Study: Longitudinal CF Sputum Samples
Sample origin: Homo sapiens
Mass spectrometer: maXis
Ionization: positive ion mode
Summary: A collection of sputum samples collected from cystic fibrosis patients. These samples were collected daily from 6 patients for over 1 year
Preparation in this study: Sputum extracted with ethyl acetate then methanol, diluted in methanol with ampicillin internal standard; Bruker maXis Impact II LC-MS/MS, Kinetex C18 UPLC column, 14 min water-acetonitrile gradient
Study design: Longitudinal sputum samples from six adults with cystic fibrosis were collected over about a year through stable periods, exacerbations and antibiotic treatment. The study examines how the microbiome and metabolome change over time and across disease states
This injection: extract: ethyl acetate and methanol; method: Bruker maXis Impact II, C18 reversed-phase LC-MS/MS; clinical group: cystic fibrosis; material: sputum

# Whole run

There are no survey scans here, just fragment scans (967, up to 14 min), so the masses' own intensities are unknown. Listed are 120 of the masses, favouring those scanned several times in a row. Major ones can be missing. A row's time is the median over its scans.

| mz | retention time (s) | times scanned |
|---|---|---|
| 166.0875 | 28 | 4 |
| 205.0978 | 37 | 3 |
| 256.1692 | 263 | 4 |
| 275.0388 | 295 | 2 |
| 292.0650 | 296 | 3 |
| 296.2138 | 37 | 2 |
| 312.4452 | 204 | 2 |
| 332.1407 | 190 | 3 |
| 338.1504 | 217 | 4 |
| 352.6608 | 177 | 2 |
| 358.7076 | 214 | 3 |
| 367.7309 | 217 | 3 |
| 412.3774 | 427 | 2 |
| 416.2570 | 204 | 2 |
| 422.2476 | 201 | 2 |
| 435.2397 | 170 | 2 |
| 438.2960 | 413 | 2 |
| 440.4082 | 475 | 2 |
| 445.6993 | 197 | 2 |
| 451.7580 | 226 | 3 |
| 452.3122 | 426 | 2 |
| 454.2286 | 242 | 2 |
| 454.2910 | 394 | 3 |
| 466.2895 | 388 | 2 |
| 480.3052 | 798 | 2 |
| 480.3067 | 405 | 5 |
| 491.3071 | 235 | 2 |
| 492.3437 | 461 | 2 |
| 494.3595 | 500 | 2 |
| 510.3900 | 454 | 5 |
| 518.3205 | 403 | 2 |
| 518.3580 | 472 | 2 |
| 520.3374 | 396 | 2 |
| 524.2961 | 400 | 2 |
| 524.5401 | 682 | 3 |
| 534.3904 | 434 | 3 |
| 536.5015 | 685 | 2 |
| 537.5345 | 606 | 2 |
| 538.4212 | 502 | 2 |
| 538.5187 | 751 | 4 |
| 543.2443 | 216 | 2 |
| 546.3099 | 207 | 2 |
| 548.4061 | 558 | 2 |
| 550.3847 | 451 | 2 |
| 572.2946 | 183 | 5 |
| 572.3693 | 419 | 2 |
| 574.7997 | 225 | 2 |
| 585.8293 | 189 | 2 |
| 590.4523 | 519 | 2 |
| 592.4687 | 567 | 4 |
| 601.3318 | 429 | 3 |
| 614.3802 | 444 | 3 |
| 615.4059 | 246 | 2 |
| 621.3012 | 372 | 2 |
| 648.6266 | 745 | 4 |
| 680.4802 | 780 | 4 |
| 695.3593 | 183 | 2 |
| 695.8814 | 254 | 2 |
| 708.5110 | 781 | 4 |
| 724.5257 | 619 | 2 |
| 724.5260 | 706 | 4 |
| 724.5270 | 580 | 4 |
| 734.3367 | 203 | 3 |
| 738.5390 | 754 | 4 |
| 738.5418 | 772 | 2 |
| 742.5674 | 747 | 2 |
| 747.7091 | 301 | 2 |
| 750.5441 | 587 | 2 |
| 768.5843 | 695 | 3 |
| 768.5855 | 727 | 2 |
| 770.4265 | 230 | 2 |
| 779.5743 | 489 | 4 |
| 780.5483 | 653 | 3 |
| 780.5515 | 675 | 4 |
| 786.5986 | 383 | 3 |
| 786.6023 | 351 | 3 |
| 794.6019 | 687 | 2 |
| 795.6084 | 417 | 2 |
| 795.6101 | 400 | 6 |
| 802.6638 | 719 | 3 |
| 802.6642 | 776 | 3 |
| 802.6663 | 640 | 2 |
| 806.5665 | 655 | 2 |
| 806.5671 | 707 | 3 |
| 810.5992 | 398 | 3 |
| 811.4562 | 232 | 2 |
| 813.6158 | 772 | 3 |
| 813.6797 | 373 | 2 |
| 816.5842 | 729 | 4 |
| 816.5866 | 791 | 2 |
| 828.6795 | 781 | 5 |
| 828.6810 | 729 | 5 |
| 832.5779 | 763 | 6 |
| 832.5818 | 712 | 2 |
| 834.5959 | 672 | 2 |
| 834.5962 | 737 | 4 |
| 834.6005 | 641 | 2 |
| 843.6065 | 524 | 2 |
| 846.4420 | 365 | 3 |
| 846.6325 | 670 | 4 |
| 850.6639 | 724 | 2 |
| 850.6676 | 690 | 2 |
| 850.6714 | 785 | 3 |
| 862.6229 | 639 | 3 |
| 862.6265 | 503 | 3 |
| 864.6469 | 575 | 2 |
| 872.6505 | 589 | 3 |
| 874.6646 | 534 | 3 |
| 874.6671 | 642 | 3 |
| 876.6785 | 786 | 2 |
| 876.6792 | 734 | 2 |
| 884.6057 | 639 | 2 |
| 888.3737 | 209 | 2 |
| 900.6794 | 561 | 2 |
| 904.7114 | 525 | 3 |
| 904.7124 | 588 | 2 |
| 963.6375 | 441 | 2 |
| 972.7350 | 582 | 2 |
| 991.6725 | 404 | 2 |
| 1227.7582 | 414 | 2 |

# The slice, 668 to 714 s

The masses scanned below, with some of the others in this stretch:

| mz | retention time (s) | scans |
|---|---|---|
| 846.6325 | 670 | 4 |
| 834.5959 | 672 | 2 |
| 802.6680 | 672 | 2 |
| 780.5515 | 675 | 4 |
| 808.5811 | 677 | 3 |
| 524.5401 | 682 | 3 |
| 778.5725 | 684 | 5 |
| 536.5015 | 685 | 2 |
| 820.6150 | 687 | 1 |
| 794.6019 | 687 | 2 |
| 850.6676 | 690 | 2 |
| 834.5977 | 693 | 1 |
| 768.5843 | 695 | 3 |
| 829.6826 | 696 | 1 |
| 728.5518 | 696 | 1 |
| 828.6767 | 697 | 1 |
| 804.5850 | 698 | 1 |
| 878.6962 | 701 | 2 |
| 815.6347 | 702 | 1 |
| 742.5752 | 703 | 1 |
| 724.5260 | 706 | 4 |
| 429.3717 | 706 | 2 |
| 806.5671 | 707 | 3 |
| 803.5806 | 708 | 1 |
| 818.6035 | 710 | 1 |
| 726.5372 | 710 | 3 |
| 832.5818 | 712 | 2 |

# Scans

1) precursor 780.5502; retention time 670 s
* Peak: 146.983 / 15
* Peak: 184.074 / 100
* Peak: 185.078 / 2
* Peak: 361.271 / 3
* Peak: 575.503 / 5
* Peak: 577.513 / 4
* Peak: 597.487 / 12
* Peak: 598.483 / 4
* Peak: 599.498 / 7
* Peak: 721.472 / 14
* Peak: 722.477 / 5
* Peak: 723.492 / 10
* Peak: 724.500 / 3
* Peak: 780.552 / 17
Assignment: Tentative composition C42H80NNaO8P+. Likely class: Glycerophospholipids.
Assigned peaks: 780.552 = precursor; 723.492 = C39H73NaO8P+ (loss of C3H7N)

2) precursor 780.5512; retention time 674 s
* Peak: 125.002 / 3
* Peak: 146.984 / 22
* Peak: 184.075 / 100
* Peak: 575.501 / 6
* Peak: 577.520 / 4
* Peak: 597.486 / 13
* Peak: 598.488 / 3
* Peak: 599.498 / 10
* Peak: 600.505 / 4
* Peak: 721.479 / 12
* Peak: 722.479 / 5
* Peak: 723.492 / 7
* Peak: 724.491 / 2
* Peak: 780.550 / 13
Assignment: Tentative composition C42H80NNaO8P+. Likely class: Glycerophospholipids.
Assigned peaks: 780.550 = precursor; 723.492 = C39H73NaO8P+ (loss of C3H7N); 722.479 = C38H70NNaO8P+ (loss of C4H10); 721.479 = C39H71NaO8P+ (loss of C3H9N)

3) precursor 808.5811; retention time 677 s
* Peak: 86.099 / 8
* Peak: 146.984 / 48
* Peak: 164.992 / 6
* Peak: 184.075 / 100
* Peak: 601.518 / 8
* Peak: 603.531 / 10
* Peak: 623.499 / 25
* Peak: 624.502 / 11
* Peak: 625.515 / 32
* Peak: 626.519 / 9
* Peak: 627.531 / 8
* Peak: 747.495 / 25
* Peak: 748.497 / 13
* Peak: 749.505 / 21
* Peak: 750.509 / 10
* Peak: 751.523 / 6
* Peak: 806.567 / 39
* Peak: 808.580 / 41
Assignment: C46H83NO8P+; most likely C46H82NO8P as [M+H]+. No structure assigned. Likely class: Glycerophospholipids.
Assigned peaks: 808.580 = precursor; 751.523 = C43H76O8P+ (loss of C3H7N); 623.499 = C34H72O7P+ (loss of C12H11NO); 146.984 = C4H4O4P+

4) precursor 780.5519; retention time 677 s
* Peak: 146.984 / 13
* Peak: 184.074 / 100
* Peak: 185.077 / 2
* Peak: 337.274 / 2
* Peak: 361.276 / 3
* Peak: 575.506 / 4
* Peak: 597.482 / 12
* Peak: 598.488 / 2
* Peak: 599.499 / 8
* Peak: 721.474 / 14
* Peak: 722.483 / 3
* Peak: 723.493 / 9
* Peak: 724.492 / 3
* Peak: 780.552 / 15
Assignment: Tentative composition C42H80NNaO8P+. Likely class: Glycerophospholipids.
Assigned peaks: 780.552 = precursor; 723.493 = C39H73NaO8P+ (loss of C3H7N); 721.474 = C39H71NaO8P+ (loss of C3H9N)

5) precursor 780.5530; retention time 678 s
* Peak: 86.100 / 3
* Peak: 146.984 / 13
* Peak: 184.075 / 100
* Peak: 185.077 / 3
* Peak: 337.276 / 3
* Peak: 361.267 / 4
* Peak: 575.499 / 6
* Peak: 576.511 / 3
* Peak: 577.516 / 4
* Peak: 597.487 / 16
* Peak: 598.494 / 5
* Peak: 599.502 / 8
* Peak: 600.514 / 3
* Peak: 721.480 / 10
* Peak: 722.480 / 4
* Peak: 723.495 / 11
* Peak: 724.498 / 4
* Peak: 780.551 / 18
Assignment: Tentative composition C42H80NNaO8P+. Likely class: Glycerophospholipids.
Assigned peaks: 780.551 = precursor; 723.495 = C39H73NaO8P+ (loss of C3H7N); 721.480 = C39H71NaO8P+ (loss of C3H9N)

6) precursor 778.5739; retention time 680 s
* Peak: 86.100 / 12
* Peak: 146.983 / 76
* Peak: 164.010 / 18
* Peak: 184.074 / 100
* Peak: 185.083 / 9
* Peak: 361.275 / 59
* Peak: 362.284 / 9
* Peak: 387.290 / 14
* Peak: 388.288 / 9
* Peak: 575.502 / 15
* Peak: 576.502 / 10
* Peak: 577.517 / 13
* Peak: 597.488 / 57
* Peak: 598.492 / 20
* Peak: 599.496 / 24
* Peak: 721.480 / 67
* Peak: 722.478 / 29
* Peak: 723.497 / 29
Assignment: C45H81NO7P+; most likely C45H80NO7P as [M+H]+. No structure assigned. Likely class: Glycerophospholipids. A better scan would help confirm this.
Assigned peaks: 576.502 = C36H66NO4+; 388.288 = C24H38NO3+; 387.290 = C25H39O3+; 361.275 = C23H37O3+; 185.083 = C9H13O4+; 164.010 = C4H7NO4P+

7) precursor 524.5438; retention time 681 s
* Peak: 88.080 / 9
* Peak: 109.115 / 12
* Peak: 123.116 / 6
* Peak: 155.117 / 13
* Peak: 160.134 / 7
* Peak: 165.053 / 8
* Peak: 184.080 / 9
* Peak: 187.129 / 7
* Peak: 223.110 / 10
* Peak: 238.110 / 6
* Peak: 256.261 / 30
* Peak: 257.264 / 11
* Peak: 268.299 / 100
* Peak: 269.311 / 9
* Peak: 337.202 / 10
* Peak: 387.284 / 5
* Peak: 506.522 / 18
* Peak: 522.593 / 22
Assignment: Ion formula C34H70NO2+; adduct and structure open. A better scan would help confirm this.

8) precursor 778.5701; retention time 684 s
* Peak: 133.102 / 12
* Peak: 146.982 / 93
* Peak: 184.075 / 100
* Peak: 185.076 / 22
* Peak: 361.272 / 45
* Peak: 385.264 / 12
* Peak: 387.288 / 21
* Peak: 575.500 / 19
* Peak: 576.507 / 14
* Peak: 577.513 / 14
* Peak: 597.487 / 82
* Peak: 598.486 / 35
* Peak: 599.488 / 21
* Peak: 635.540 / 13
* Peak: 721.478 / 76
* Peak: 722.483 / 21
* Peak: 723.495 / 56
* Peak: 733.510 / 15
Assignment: Tentative composition C45H81NO7P+.
Assigned peaks: 387.288 = C25H39O3+; 361.272 = C23H37O3+; 133.102 = C10H13+

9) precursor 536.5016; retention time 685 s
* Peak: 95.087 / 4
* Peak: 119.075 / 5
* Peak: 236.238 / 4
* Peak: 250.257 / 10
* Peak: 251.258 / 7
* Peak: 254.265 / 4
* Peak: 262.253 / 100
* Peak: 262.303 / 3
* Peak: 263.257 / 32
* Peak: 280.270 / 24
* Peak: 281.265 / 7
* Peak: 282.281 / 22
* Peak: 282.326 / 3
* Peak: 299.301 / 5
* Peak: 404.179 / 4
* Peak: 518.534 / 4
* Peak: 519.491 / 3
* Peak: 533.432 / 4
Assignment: Tentatively the lipid Cer 34:2;O2 (C34H65NO3, [M+H]+).
Assigned peaks: 282.281 = C18H36NO+; 262.253 = C18H32N+; 250.257 = C17H32N+

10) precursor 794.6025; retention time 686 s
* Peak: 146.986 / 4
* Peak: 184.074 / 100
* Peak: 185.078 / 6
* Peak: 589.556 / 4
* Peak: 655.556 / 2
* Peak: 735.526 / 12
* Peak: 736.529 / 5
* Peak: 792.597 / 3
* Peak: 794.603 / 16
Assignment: Tentatively the lipid PC O-38:5 (C46H84NO7P, [M+H]+). A better scan would help confirm this.
Assigned peaks: 146.986 = C4H4O4P+

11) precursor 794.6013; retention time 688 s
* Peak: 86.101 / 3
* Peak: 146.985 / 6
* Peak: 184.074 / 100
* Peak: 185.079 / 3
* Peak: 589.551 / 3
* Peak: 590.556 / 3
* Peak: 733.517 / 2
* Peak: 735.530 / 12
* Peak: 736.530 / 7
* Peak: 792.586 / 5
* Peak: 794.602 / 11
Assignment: C46H85NO7P+; most likely C46H84NO7P as [M+H]+. No structure assigned. A better scan would help confirm this.
Assigned peaks: 794.602 = precursor; 736.530 = C42H75NO7P+ (loss of C4H10); 735.530 = C43H76O7P+ (loss of C3H9N); 146.985 = C4H4O4P+

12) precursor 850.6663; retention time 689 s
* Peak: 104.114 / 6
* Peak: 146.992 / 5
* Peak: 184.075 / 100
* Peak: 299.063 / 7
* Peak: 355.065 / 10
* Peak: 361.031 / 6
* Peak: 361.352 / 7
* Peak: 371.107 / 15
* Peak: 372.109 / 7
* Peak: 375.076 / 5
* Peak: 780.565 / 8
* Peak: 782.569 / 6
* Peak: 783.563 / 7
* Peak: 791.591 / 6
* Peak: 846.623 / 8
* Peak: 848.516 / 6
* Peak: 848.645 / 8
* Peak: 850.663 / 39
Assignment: Probably PC O-42:5, C50H92NO7P, as [M+H]+.
Assigned peaks: 850.663 = precursor; 791.591 = C47H84O7P+ (loss of C3H9N); 361.352 = C25H45O+

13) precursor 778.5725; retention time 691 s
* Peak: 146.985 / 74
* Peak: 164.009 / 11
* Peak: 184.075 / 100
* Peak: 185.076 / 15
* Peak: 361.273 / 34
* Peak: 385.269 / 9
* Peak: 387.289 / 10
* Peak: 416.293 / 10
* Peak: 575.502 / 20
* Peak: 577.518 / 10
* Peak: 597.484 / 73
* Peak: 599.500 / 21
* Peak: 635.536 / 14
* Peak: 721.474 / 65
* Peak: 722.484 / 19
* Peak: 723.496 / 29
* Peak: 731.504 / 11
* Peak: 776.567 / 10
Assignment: Tentative composition C45H81NO7P+. A better scan would help confirm this.
Assigned peaks: 387.289 = C25H39O3+; 361.273 = C23H37O3+; 146.985 = C4H4O4P+

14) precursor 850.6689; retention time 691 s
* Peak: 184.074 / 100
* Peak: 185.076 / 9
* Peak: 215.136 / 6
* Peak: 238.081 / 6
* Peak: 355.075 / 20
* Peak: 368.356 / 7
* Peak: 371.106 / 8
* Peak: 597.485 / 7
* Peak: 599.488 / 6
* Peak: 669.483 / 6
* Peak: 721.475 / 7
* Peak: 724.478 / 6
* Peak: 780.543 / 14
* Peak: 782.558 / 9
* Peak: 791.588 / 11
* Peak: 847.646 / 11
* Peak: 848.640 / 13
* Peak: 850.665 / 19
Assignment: C50H93NO7P+; most likely C50H92NO7P as [M+H]+. No structure assigned. Likely class: Glycerophospholipids. A better scan would help confirm this.
Assigned peaks: 850.665 = precursor; 669.483 = C38H70O7P+ (loss of C12H23N); 368.356 = C23H46NO2+

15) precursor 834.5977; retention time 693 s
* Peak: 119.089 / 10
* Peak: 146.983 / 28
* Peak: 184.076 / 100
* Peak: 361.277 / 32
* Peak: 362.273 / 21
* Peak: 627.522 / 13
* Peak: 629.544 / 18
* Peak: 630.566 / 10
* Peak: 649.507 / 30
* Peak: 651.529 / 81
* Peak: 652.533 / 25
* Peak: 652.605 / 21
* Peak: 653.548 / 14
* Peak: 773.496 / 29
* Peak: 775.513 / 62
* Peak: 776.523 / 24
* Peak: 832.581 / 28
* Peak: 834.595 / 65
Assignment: C48H85NO8P+; most likely C48H84NO8P as [M+H]+. No structure assigned. Likely class: Glycerophospholipids.
Assigned peaks: 834.595 = precursor; 776.523 = C44H75NO8P+ (loss of C4H10); 652.605 = C44H78NO2+ (loss of C4H7O6P); 362.273 = C22H36NO3+; 361.277 = C23H37O3+; 146.983 = C4H4O4P+

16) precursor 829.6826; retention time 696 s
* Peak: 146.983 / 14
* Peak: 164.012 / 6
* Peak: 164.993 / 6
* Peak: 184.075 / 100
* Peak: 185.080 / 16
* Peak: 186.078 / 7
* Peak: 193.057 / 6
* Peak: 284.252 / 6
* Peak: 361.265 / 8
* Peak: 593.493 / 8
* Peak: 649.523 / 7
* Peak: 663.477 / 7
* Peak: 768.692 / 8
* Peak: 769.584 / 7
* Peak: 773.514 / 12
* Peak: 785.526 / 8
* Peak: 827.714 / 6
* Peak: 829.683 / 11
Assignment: Tentatively the lipid SM 42:2;O3 (C47H93N2O7P, [M+H]+). A better scan would help confirm this.
Assigned peaks: 829.683 = precursor; 649.523 = C36H74O7P+ (loss of C11H20N2); 164.012 = C4H7NO4P+; 146.983 = C4H4O4P+

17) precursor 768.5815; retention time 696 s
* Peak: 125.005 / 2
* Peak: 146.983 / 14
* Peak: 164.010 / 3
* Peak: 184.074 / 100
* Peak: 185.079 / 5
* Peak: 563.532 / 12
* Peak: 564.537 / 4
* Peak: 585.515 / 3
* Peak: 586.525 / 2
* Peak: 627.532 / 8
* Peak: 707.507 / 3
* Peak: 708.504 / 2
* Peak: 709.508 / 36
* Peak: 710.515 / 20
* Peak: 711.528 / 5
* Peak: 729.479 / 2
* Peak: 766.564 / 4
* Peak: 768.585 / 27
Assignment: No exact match. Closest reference: PC 36:1 ([M+Na]+ 810.5983), shifted by -42.0106 (-C2H2O). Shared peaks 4, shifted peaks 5. Formula C42H84NO7P, [M+Na]+. The scaffold is a hypothesis.
Assigned peaks: 768.585 = precursor; 710.515 = C38H74NNaO7P+ (loss of C4H10); 146.983 = C2H5NaO4P+

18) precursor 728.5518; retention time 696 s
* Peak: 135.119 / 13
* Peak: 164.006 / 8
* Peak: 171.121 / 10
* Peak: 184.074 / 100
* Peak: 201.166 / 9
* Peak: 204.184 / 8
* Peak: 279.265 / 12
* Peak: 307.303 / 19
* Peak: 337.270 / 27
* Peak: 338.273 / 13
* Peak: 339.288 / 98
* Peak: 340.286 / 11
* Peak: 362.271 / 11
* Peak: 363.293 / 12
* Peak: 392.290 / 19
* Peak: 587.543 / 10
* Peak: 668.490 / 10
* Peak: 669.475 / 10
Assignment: C41H79NO7P+; most likely C41H78NO7P as [M+H]+. No structure assigned. Likely class: Glycerophospholipids. A better scan would help confirm this.
Assigned peaks: 587.543 = C39H71O3+ (loss of C2H8NO4P); 392.290 = C20H43NO4P+; 363.293 = C23H39O3+; 362.271 = C22H36NO3+; 340.286 = C20H38NO3+; 339.288 = C21H39O3+; 307.303 = C21H39O+; 201.166 = C15H21+; 135.119 = C10H15+

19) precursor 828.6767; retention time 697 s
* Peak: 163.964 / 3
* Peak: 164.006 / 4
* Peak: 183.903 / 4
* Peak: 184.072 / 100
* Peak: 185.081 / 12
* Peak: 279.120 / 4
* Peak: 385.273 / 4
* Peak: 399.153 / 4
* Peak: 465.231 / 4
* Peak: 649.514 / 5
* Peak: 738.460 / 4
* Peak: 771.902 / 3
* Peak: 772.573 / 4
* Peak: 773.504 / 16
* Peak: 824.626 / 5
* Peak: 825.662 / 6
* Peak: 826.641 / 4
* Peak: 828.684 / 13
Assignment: Tentatively the lipid PC O-40:2 (C48H94NO7P, [M+H]+).
Assigned peaks: 828.684 = precursor; 649.514 = C36H74O7P+ (loss of C12H21N); 185.081 = C9H13O4+

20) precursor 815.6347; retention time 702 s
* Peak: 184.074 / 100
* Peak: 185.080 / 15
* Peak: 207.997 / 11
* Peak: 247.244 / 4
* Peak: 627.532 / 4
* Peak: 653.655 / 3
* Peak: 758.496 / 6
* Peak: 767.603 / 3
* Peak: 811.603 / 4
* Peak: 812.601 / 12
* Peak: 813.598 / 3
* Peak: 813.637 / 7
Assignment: Tentatively the lipid PC 38:2 (C46H88NO8P, [M+H]+). What was isolated is the M+1 isotope of that ion.

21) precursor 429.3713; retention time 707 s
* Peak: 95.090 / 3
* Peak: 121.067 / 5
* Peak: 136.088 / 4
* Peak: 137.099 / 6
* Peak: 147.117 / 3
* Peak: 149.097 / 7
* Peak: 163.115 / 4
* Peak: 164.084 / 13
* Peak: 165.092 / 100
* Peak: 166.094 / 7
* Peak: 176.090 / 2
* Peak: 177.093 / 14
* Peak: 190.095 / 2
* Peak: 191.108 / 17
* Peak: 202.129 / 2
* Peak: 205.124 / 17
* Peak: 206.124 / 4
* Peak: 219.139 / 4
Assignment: Ion formula C29H49O2+; adduct and structure open.
Assigned peaks: 219.139 = C14H19O2+; 205.124 = C13H17O2+; 191.108 = C12H15O2+; 177.093 = C11H13O2+; 165.092 = C10H13O2+; 149.097 = C10H13O+; 121.067 = C8H9O+

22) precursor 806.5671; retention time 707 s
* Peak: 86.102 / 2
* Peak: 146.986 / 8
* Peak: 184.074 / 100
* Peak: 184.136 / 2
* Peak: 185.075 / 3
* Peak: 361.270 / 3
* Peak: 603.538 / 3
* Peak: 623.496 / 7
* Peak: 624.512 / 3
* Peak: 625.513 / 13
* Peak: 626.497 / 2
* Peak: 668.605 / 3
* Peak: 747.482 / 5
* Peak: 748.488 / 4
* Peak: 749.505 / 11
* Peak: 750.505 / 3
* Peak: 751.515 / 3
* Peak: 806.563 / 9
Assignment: C46H81NO8P+; most likely C46H80NO8P as [M+H]+. No structure assigned. Likely class: Glycerophospholipids.
Assigned peaks: 146.986 = C4H4O4P+

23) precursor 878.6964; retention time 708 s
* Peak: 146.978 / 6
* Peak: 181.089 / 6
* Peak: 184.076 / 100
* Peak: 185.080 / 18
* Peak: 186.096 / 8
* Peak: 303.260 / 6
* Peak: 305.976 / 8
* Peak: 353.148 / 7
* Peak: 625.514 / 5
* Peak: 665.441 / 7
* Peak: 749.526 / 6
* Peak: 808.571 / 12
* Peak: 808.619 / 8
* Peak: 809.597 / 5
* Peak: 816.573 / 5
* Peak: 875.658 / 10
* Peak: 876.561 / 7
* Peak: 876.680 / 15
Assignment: C52H97NO7P+; most likely C52H96NO7P as [M+H]+. No structure assigned.
Assigned peaks: 808.619 = C47H87NO7P+ (loss of C5H10); 625.514 = C34H74O7P+; 181.089 = C10H13O3+

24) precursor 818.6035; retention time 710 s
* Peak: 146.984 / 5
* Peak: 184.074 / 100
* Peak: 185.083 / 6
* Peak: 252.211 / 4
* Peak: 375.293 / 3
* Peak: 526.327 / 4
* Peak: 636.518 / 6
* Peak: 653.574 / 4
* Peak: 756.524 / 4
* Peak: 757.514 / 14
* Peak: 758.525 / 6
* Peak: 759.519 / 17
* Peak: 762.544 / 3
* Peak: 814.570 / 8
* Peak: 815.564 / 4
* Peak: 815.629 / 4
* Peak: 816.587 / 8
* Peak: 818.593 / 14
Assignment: Tentatively the lipid PC O-40:7 (C48H84NO7P, [M+H]+).
Assigned peaks: 185.083 = C9H13O4+; 146.984 = C4H4O4P+

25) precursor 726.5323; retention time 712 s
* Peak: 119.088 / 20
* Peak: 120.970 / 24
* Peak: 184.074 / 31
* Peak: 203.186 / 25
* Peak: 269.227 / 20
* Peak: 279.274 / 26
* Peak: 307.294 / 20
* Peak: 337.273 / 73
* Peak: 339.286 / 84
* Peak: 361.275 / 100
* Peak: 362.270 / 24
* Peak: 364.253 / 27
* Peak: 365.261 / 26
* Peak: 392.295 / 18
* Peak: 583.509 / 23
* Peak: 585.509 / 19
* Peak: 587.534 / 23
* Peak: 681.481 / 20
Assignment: Neutral losses: C2H7N to 681.481. Formula: undetermined. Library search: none.

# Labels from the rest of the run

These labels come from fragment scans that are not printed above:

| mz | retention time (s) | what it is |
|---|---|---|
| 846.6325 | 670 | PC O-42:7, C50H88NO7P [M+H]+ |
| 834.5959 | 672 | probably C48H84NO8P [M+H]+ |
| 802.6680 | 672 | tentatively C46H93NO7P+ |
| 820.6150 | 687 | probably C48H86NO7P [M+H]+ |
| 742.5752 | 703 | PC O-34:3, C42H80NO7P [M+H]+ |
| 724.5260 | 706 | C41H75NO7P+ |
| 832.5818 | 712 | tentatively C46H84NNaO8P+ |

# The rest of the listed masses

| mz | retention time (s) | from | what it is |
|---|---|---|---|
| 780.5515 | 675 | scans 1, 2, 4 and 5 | tentatively C42H80NNaO8P+ |
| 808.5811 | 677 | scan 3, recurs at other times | probably C46H82NO8P [M+H]+ (perhaps background, or a peak's tail) |
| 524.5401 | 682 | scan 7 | probably C34H70NO2+ |
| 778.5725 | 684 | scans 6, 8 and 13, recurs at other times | probably C45H80NO7P [M+H]+ (perhaps background, or a peak's tail) |
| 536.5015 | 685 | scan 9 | tentatively Cer 34:2;O2, C34H65NO3 [M+H]+ |
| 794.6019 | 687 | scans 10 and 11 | tentatively PC O-38:5, C46H84NO7P [M+H]+ |
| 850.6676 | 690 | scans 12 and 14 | likely PC O-42:5, C50H92NO7P [M+H]+ |
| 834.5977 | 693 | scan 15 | probably C48H84NO8P [M+H]+ |
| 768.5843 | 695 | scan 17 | probably C42H84NO7P [M+Na]+ |
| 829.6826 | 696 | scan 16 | tentatively SM 42:2;O3, C47H93N2O7P [M+H]+ |
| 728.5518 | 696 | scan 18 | probably C41H78NO7P [M+H]+ |
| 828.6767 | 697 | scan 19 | tentatively PC O-40:2, C48H94NO7P [M+H]+ |
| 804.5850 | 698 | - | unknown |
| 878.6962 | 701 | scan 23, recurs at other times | probably C52H96NO7P [M+H]+ (perhaps background, or a peak's tail) |
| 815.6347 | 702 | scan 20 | perhaps an isotope peak of C46H89NO8P+ |
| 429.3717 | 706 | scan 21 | C29H49O2+ |
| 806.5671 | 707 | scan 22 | probably C46H80NO8P [M+H]+ |
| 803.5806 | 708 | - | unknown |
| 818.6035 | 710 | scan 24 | tentatively PC O-40:7, C48H84NO7P [M+H]+ |
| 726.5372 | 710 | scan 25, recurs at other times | unknown (perhaps background, or a peak's tail) |